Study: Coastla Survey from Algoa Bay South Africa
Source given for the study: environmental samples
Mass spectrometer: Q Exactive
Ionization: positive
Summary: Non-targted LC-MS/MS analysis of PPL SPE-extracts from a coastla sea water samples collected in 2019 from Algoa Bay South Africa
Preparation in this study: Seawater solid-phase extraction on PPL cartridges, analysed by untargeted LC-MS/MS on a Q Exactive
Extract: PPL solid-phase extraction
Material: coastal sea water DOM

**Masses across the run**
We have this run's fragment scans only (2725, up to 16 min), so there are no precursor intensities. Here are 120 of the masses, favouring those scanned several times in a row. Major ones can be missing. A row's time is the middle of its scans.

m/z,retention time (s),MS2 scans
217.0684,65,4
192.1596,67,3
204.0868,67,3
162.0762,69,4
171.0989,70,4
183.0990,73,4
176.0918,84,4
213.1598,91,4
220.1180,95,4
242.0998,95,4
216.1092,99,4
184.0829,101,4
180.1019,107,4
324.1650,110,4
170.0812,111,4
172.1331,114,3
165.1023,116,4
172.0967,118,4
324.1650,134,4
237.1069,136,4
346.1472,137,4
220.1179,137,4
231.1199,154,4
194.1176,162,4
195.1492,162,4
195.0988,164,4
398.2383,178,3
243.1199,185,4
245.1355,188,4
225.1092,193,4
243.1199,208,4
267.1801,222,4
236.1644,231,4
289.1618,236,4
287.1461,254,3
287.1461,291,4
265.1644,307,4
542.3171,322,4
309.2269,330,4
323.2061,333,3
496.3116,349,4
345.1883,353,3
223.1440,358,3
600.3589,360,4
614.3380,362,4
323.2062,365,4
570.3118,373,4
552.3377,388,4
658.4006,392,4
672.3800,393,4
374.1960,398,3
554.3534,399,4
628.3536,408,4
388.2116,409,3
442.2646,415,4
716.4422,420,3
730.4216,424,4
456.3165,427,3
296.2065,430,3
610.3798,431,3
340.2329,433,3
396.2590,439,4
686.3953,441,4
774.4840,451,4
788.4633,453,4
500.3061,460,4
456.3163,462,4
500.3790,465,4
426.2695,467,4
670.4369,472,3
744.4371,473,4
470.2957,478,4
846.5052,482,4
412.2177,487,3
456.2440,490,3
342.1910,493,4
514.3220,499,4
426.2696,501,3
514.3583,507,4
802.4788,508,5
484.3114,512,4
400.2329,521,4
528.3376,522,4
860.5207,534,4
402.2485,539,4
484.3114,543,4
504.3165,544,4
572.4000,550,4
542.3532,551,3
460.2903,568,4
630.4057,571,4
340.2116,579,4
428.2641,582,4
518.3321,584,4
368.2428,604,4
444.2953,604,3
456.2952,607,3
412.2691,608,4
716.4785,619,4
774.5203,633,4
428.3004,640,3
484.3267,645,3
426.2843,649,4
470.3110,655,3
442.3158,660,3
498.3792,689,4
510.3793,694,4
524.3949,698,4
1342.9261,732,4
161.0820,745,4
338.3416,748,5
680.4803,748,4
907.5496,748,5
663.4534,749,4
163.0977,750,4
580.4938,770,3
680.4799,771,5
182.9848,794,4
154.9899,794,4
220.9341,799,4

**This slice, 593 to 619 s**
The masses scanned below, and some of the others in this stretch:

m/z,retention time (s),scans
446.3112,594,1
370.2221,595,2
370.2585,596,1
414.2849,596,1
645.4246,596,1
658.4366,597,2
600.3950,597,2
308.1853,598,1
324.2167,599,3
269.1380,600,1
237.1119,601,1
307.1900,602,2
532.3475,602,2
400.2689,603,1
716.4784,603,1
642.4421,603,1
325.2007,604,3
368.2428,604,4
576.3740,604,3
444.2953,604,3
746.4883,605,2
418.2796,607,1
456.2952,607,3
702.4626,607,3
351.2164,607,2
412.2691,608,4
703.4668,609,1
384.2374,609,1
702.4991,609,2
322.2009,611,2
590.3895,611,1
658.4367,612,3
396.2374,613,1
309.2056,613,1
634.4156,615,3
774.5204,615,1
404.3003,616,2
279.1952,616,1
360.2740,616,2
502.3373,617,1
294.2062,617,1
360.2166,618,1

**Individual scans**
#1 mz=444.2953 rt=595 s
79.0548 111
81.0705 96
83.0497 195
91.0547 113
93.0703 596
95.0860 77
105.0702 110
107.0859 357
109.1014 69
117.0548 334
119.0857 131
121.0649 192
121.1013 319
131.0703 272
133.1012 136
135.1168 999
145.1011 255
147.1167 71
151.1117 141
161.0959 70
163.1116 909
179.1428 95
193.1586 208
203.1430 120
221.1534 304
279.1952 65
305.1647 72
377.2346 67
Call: Ion C23H42NO7+, likely [M+NH4]+ of C23H38O7; structure open. Confidence 0.97.
Annotated peaks: 279.1952 = C17H27O3+; 221.1534 = C14H21O2+; 203.1430 = C14H19O+; 193.1586 = C13H21O+; 179.1428 = C12H19O+; 163.1116 = C11H15O+; 161.0959 = C11H13O+; 151.1117 = C10H15O+; 147.1167 = C11H15+; 145.1011 = C11H13+; 135.1168 = C10H15+; 133.1012 = C10H13+; 131.0703 = C6H11O3+; 121.1013 = C9H13+; 121.0649 = C8H9O+; 119.0857 = C9H11+; 117.0548 = C5H9O3+; 109.1014 = C8H13+; 107.0859 = C8H11+; 105.0702 = C8H9+; 95.0860 = C7H11+; 93.0703 = C7H9+; 91.0547 = C7H7+; 83.0497 = C5H7O+; 81.0705 = C6H9+; 79.0548 = C6H7+

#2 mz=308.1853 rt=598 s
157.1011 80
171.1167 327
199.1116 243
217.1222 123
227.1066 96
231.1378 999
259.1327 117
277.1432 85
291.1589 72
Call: Ion formula C17H26NO4+; adduct and structure open. Confidence 1.00.
Annotated peaks: 291.1589 = C17H23O4+ (loss of NH3); 277.1432 = C16H21O4+ (loss of CH5N); 259.1327 = C16H19O3+; 231.1378 = C15H19O2+ (loss of C2H7NO2); 227.1066 = C15H15O2+; 217.1222 = C14H17O2+ (loss of C3H9NO2); 199.1116 = C14H15O+; 171.1167 = C13H15+; 157.1011 = C12H13+

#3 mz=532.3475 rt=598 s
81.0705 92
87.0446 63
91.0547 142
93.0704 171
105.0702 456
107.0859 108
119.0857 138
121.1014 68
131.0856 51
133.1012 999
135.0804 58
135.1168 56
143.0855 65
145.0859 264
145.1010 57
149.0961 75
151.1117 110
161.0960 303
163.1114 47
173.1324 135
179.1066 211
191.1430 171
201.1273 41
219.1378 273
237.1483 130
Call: Ion C27H50NO9+, likely [M+NH4]+ of C27H46O9; structure open. Confidence 0.94.
Annotated peaks: 237.1483 = C14H21O3+; 219.1378 = C14H19O2+; 201.1273 = C14H17O+; 191.1430 = C13H19O+; 179.1066 = C11H15O2+; 173.1324 = C13H17+; 163.1114 = C11H15O+; 161.0960 = C11H13O+; 151.1117 = C10H15O+; 149.0961 = C10H13O+; 145.1010 = C11H13+; 145.0859 = C7H13O3+; 143.0855 = C11H11+; 135.1168 = C10H15+; 135.0804 = C9H11O+; 133.1012 = C10H13+; 131.0856 = C10H11+; 121.1014 = C9H13+; 119.0857 = C9H11+; 107.0859 = C8H11+; 105.0702 = C8H9+; 93.0704 = C7H9+; 91.0547 = C7H7+; 87.0446 = C4H7O2+; 81.0705 = C6H9+

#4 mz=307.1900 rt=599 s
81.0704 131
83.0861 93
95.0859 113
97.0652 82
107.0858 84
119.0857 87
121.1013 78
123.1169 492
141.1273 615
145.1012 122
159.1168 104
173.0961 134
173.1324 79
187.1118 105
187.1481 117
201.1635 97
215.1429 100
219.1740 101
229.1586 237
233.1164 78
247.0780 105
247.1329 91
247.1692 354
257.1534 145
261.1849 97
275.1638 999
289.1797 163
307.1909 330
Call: Ion formula C18H27O4+; adduct and structure open. Confidence 1.00.
Annotated peaks: 307.1909 = C18H27O4+ (precursor); 289.1797 = C18H25O3+ (loss of H2O); 275.1638 = C17H23O3+ (loss of CH4O); 261.1849 = C17H25O2+ (loss of CH2O2); 257.1534 = C17H21O2+; 247.1692 = C16H23O2+ (loss of C2H4O2); 247.1329 = C15H19O3+ (loss of C3H8O); 233.1164 = C14H17O3+ (loss of C4H10O); 229.1586 = C16H21O+ (loss of C2H6O3); 219.1740 = C15H23O+ (loss of C3H4O3); 215.1429 = C15H19O+ (loss of C3H8O3); 201.1635 = C15H21+; 187.1481 = C14H19+; 187.1118 = C13H15O+; 173.1324 = C13H17+; 173.0961 = C12H13O+; 159.1168 = C12H15+; 145.1012 = C11H13+; 141.1273 = C9H17O+; 123.1169 = C9H15+; 121.1013 = C9H13+; 119.0857 = C9H11+; 107.0858 = C8H11+; 97.0652 = C6H9O+; 95.0859 = C7H11+; 83.0861 = C6H11+; 81.0704 = C6H9+

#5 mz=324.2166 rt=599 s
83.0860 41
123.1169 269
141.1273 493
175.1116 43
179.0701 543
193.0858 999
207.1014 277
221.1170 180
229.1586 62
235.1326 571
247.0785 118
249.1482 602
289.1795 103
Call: Ion formula C18H30NO4+; adduct and structure open. Confidence 1.00. Class: Benzene and substituted derivatives.
Annotated peaks: 289.1795 = C18H25O3+ (loss of H2O + NH3); 249.1482 = C15H21O3+ (loss of C3H9NO); 235.1326 = C14H19O3+ (loss of C4H11NO); 229.1586 = C16H21O+; 221.1170 = C13H17O3+; 207.1014 = C12H15O3+; 193.0858 = C11H13O3+; 179.0701 = C10H11O3+; 175.1116 = C12H15O+; 141.1273 = C9H17O+; 123.1169 = C9H15+; 83.0860 = C6H11+

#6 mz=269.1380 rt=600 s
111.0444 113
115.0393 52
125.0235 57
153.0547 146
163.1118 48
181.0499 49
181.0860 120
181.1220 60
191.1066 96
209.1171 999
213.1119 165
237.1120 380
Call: Ion formula C14H21O5+; adduct and structure open. Confidence 1.00.
Annotated peaks: 237.1120 = C13H17O4+ (loss of CH4O); 213.1119 = C11H17O4+ (loss of C3H4O); 209.1171 = C12H17O3+ (loss of C2H4O2); 191.1066 = C12H15O2+ (loss of C2H6O3); 181.1220 = C11H17O2+ (loss of C3H4O3); 181.0860 = C10H13O3+ (loss of C4H8O2); 181.0499 = C9H9O4+ (loss of C5H12O); 163.1118 = C11H15O+; 153.0547 = C8H9O3+; 125.0235 = C6H5O3+; 115.0393 = C5H7O3+; 111.0444 = C6H7O2+

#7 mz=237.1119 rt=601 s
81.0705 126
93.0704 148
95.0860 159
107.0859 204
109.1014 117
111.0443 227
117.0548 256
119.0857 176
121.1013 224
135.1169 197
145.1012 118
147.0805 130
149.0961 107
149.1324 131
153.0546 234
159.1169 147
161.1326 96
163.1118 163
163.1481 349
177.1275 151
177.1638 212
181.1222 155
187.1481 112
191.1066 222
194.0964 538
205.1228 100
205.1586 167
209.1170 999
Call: Ion formula C13H17O4+; adduct and structure open. Confidence 0.99.
Annotated peaks: 209.1170 = C12H17O3+ (loss of CO); 191.1066 = C12H15O2+ (loss of CH2O2); 181.1222 = C11H17O2+ (loss of C2O2); 163.1118 = C11H15O+ (loss of C2H2O3); 159.1169 = C12H15+ (loss of CH2O4); 153.0546 = C8H9O3+ (loss of C5H8O); 149.1324 = C11H17+ (loss of C2O4); 149.0961 = C10H13O+ (loss of C3H4O3); 147.0805 = C10H11O+ (loss of C3H6O3); 145.1012 = C11H13+ (loss of C2H4O4); 135.1169 = C10H15+; 121.1013 = C9H13+; 119.0857 = C9H11+; 117.0548 = C5H9O3+; 111.0443 = C6H7O2+; 109.1014 = C8H13+; 107.0859 = C8H11+; 95.0860 = C7H11+; 93.0704 = C7H9+; 81.0705 = C6H9+

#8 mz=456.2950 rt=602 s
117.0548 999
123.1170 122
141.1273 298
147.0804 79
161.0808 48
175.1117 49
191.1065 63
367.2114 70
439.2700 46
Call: Ion C24H42NO7+, likely [M+NH4]+ of C24H38O7; structure open. Confidence 0.98.
Annotated peaks: 439.2700 = C24H39O7+ (loss of NH3); 367.2114 = C20H31O6+ (loss of C4H11NO); 191.1065 = C12H15O2+; 175.1117 = C12H15O+; 161.0808 = C7H13O4+; 147.0804 = C10H11O+; 141.1273 = C9H17O+; 123.1170 = C9H15+; 117.0548 = C5H9O3+

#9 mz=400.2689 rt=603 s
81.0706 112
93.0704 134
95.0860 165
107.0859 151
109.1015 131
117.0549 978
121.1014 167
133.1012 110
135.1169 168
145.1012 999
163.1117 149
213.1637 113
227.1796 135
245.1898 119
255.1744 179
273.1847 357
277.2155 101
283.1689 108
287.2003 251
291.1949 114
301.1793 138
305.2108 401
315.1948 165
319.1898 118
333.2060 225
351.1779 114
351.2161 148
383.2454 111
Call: Ion C21H38NO6+, likely [M+NH4]+ of C21H34O6; structure open. Confidence 0.91.
Annotated peaks: 351.2161 = C20H31O5+; 333.2060 = C20H29O4+; 319.1898 = C19H27O4+; 315.1948 = C20H27O3+; 305.2108 = C19H29O3+; 301.1793 = C19H25O3+; 291.1949 = C18H27O3+; 287.2003 = C19H27O2+; 283.1689 = C19H23O2+; 277.2155 = C18H29O2+; 273.1847 = C18H25O2+; 255.1744 = C18H23O+; 213.1637 = C16H21+; 163.1117 = C11H15O+; 145.1012 = C11H13+; 135.1169 = C10H15+; 133.1012 = C10H13+; 121.1014 = C9H13+; 117.0549 = C5H9O3+; 109.1015 = C8H13+; 107.0859 = C8H11+; 95.0860 = C7H11+; 93.0704 = C7H9+; 81.0706 = C6H9+

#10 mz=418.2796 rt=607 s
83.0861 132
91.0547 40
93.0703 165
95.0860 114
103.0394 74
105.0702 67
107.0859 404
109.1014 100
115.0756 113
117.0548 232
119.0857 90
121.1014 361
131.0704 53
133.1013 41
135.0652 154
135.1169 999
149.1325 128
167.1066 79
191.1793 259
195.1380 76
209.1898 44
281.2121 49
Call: Ion C21H40NO7+, likely [M+NH4]+ of C21H36O7; structure open. Confidence 0.98.
Annotated peaks: 281.2121 = C17H29O3+; 209.1898 = C14H25O+; 195.1380 = C12H19O2+; 191.1793 = C14H23+; 167.1066 = C10H15O2+; 149.1325 = C11H17+; 135.1169 = C10H15+; 135.0652 = C5H11O4+; 133.1013 = C10H13+; 131.0704 = C6H11O3+; 121.1014 = C9H13+; 119.0857 = C9H11+; 117.0548 = C5H9O3+; 115.0756 = C6H11O2+; 109.1014 = C8H13+; 107.0859 = C8H11+; 105.0702 = C8H9+; 103.0394 = C4H7O3+; 95.0860 = C7H11+; 93.0703 = C7H9+; 91.0547 = C7H7+; 83.0861 = C6H11+

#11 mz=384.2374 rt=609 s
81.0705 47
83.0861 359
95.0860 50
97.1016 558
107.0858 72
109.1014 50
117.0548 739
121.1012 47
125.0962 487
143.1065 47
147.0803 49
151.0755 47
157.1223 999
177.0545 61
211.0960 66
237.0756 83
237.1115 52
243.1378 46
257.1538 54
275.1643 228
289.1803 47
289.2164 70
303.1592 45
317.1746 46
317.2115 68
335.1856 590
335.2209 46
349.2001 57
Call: Ion C20H34NO6+, likely [M+NH4]+ of C20H30O6; structure open. Confidence 0.95.
Annotated peaks: 349.2001 = C20H29O5+ (loss of H2O + NH3); 335.1856 = C19H27O5+; 317.1746 = C19H25O4+; 303.1592 = C18H23O4+; 289.2164 = C19H29O2+ (loss of CH5NO4); 289.1803 = C18H25O3+; 275.1643 = C17H23O3+; 257.1538 = C17H21O2+; 237.1115 = C13H17O4+; 211.0960 = C11H15O4+; 177.0545 = C10H9O3+; 157.1223 = C9H17O2+; 151.0755 = C9H11O2+; 147.0803 = C10H11O+; 143.1065 = C8H15O2+; 125.0962 = C8H13O+; 121.1012 = C9H13+; 117.0548 = C5H9O3+; 109.1014 = C8H13+; 107.0858 = C8H11+; 97.1016 = C7H13+; 95.0860 = C7H11+; 83.0861 = C6H11+; 81.0705 = C6H9+

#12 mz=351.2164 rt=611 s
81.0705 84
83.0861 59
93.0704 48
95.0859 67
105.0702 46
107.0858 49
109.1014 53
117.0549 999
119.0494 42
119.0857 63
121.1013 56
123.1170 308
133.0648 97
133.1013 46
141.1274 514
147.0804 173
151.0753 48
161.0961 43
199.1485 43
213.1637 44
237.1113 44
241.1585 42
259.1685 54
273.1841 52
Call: Ion C20H31O5+, likely [M+H]+ of C20H30O5; structure open. Confidence 0.72.
Annotated peaks: 259.1685 = C17H23O2+ (loss of C3H8O3); 241.1585 = C17H21O+; 237.1113 = C13H17O4+; 213.1637 = C16H21+; 199.1485 = C15H19+; 161.0961 = C11H13O+; 151.0753 = C9H11O2+; 147.0804 = C10H11O+; 141.1274 = C9H17O+; 133.1013 = C10H13+; 133.0648 = C9H9O+; 123.1170 = C9H15+; 121.1013 = C9H13+; 119.0857 = C9H11+; 119.0494 = C8H7O+; 117.0549 = C5H9O3+; 109.1014 = C8H13+; 107.0858 = C8H11+; 105.0702 = C8H9+; 95.0859 = C7H11+; 93.0704 = C7H9+; 83.0861 = C6H11+; 81.0705 = C6H9+

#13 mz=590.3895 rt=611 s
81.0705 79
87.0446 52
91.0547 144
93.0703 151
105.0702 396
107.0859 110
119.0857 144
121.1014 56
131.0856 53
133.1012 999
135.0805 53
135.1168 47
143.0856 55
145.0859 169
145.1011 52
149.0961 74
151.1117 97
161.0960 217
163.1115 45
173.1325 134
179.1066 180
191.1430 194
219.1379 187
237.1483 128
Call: Candidate ion formulas, none certain: C30H56NO10+, score 0.74. Assuming C30H56NO10+: assigned product ions: 237.1483 C14H21O3+, 219.1379 C14H19O2+, 191.1430 C13H19O+, 179.1066 C11H15O2+, 173.1325 C13H17+, 163.1115 C11H15O+, 161.0960 C11H13O+, 151.1117 C10H15O+, 149.0961 C10H13O+, 145.1011 C11H13+, 145.0859 C7H13O3+, 143.0856 C11H11+, 135.1168 C10H15+, 135.0805 C9H11O+, 133.1012 C10H13+, 131.0856 C10H11+, 121.1014 C9H13+, 119.0857 C9H11+, 107.0859 C8H11+, 105.0702 C8H9+, 93.0703 C7H9+, 91.0547 C7H7+, 87.0446 C4H7O2+, 81.0705 C6H9+.

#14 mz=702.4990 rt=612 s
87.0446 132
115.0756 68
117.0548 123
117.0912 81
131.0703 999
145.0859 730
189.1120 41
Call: Ion C34H72NO13+, likely [M+NH4]+ of C34H68O13; structure open. Confidence 0.73.
Annotated peaks: 189.1120 = C9H17O4+; 145.0859 = C7H13O3+; 131.0703 = C6H11O3+; 117.0912 = C6H13O2+; 117.0548 = C5H9O3+; 115.0756 = C6H11O2+; 87.0446 = C4H7O2+

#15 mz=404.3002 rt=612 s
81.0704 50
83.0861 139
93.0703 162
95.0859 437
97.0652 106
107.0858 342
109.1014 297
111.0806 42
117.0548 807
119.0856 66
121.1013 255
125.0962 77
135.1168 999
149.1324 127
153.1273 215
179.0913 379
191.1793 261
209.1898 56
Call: Ion C21H42NO6+, likely [M+NH4]+ of C21H38O6; structure open. Confidence 0.98.
Annotated peaks: 209.1898 = C14H25O+; 191.1793 = C14H23+; 179.0913 = C7H15O5+; 153.1273 = C10H17O+; 149.1324 = C11H17+; 135.1168 = C10H15+; 125.0962 = C8H13O+; 121.1013 = C9H13+; 119.0856 = C9H11+; 117.0548 = C5H9O3+; 111.0806 = C7H11O+; 109.1014 = C8H13+; 107.0858 = C8H11+; 97.0652 = C6H9O+; 95.0859 = C7H11+; 93.0703 = C7H9+; 83.0861 = C6H11+; 81.0704 = C6H9+

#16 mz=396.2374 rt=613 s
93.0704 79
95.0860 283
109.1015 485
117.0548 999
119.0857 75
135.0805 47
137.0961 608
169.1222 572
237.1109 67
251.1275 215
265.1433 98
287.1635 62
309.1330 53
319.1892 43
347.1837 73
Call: Ion C21H34NO6+, likely [M+NH4]+ of C21H30O6; structure open. Confidence 0.84.
Annotated peaks: 309.1330 = C16H21O6+ (loss of C5H13N); 287.1635 = C18H23O3+; 265.1433 = C15H21O4+; 251.1275 = C14H19O4+; 169.1222 = C10H17O2+; 137.0961 = C9H13O+; 135.0805 = C9H11O+; 119.0857 = C9H11+; 117.0548 = C5H9O3+; 109.1015 = C8H13+; 95.0860 = C7H11+; 93.0704 = C7H9+

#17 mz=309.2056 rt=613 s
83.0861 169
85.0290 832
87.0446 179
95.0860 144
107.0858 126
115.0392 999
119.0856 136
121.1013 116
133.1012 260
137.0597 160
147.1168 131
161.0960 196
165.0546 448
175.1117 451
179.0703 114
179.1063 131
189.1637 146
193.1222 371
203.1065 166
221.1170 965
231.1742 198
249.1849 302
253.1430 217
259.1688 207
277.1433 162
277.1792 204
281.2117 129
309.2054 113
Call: Ion C18H29O4+, likely [M+H]+ of C18H28O4; structure open. Confidence 0.85.
Annotated peaks: 309.2054 = C18H29O4+ (precursor); 281.2117 = C17H29O3+ (loss of CO); 277.1792 = C17H25O3+ (loss of CH4O); 259.1688 = C17H23O2+; 253.1430 = C14H21O4+ (loss of C4H8); 249.1849 = C16H25O2+ (loss of C2H4O2); 231.1742 = C16H23O+ (loss of C2H6O3); 221.1170 = C13H17O3+ (loss of C5H12O); 193.1222 = C12H17O2+; 189.1637 = C14H21+; 179.1063 = C11H15O2+; 179.0703 = C10H11O3+; 175.1117 = C12H15O+; 165.0546 = C9H9O3+; 161.0960 = C11H13O+; 147.1168 = C11H15+; 137.0597 = C8H9O2+; 133.1012 = C10H13+; 121.1013 = C9H13+; 119.0856 = C9H11+; 115.0392 = C5H7O3+; 107.0858 = C8H11+; 95.0860 = C7H11+; 87.0446 = C4H7O2+; 85.0290 = C4H5O2+; 83.0861 = C6H11+

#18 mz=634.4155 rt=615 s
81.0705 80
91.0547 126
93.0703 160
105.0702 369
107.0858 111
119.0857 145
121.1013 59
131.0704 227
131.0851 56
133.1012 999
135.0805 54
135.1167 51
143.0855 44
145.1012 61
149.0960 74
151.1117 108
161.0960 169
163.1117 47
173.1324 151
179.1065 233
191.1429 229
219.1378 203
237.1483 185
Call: Ion C32H60NO11+, likely [M+NH4]+ of C32H56O11; structure open. Confidence 0.83.
Annotated peaks: 237.1483 = C14H21O3+; 219.1378 = C14H19O2+; 191.1429 = C13H19O+; 179.1065 = C11H15O2+; 173.1324 = C13H17+; 163.1117 = C11H15O+; 161.0960 = C11H13O+; 151.1117 = C10H15O+; 149.0960 = C10H13O+; 145.1012 = C11H13+; 143.0855 = C11H11+; 135.1167 = C10H15+; 135.0805 = C9H11O+; 133.1012 = C10H13+; 131.0851 = C10H11+; 131.0704 = C6H11O3+; 121.1013 = C9H13+; 119.0857 = C9H11+; 107.0858 = C8H11+; 105.0702 = C8H9+; 93.0703 = C7H9+; 91.0547 = C7H7+; 81.0705 = C6H9+

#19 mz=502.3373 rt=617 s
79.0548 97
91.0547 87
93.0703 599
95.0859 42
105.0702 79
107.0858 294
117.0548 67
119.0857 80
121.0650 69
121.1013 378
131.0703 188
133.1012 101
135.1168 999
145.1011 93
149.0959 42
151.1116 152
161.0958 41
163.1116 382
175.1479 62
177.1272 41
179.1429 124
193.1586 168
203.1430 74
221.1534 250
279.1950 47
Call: Ion C26H48NO8+, likely [M+NH4]+ of C26H44O8; structure open. Confidence 0.89.
Annotated peaks: 279.1950 = C17H27O3+; 221.1534 = C14H21O2+; 203.1430 = C14H19O+; 193.1586 = C13H21O+; 179.1429 = C12H19O+; 177.1272 = C12H17O+; 175.1479 = C13H19+; 163.1116 = C11H15O+; 161.0958 = C11H13O+; 151.1116 = C10H15O+; 149.0959 = C10H13O+; 145.1011 = C11H13+; 135.1168 = C10H15+; 133.1012 = C10H13+; 131.0703 = C6H11O3+; 121.1013 = C9H13+; 121.0650 = C8H9O+; 119.0857 = C9H11+; 117.0548 = C5H9O3+; 107.0858 = C8H11+; 105.0702 = C8H9+; 95.0859 = C7H11+; 93.0703 = C7H9+; 91.0547 = C7H7+; 79.0548 = C6H7+

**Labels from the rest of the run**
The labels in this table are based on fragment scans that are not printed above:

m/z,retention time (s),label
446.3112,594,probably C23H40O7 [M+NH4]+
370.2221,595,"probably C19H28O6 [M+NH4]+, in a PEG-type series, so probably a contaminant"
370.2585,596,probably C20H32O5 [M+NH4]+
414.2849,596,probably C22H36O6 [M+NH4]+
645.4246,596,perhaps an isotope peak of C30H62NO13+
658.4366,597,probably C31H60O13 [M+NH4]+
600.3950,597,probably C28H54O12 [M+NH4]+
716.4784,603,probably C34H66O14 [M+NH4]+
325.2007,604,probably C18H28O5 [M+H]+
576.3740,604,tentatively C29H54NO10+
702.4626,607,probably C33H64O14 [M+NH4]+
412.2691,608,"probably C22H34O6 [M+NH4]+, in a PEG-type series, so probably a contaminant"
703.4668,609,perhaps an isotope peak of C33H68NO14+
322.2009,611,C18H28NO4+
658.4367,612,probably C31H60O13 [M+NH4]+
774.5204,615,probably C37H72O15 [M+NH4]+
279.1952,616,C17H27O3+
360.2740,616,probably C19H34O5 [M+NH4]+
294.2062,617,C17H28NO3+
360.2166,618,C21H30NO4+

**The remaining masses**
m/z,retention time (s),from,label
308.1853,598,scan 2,C17H26NO4+
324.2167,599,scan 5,"C18H30NO4+, in a PEG-type series, so probably a contaminant"
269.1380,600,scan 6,C14H21O5+
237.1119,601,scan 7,C13H17O4+
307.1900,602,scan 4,C18H27O4+
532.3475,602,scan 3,probably C27H46O9 [M+NH4]+
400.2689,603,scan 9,probably C21H34O6 [M+NH4]+
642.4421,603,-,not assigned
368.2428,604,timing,probably [M+NH4]+ of the molecule that gives 351.2164 (C20H30O5)
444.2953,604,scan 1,probably C23H38O7 [M+NH4]+
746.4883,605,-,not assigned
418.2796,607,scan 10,probably C21H36O7 [M+NH4]+
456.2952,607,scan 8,"probably C24H38O7 [M+NH4]+, in a PEG-type series, so probably a contaminant"
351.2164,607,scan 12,probably C20H30O5 [M+H]+
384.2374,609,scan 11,"probably C20H30O6 [M+NH4]+, in a PEG-type series, so probably a contaminant"
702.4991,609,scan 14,probably C34H68O13 [M+NH4]+
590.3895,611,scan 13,not assigned
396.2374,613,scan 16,probably C21H30O6 [M+NH4]+
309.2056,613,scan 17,probably C18H28O4 [M+H]+
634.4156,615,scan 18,probably C32H56O11 [M+NH4]+
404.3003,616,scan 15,probably C21H38O6 [M+NH4]+
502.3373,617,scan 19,probably C26H44O8 [M+NH4]+

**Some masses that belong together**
- At 607 s, 2 masses probably come from one molecule, C20H30O5: 351.2164 [M+H]+ and 368.2428 [M+NH4]+.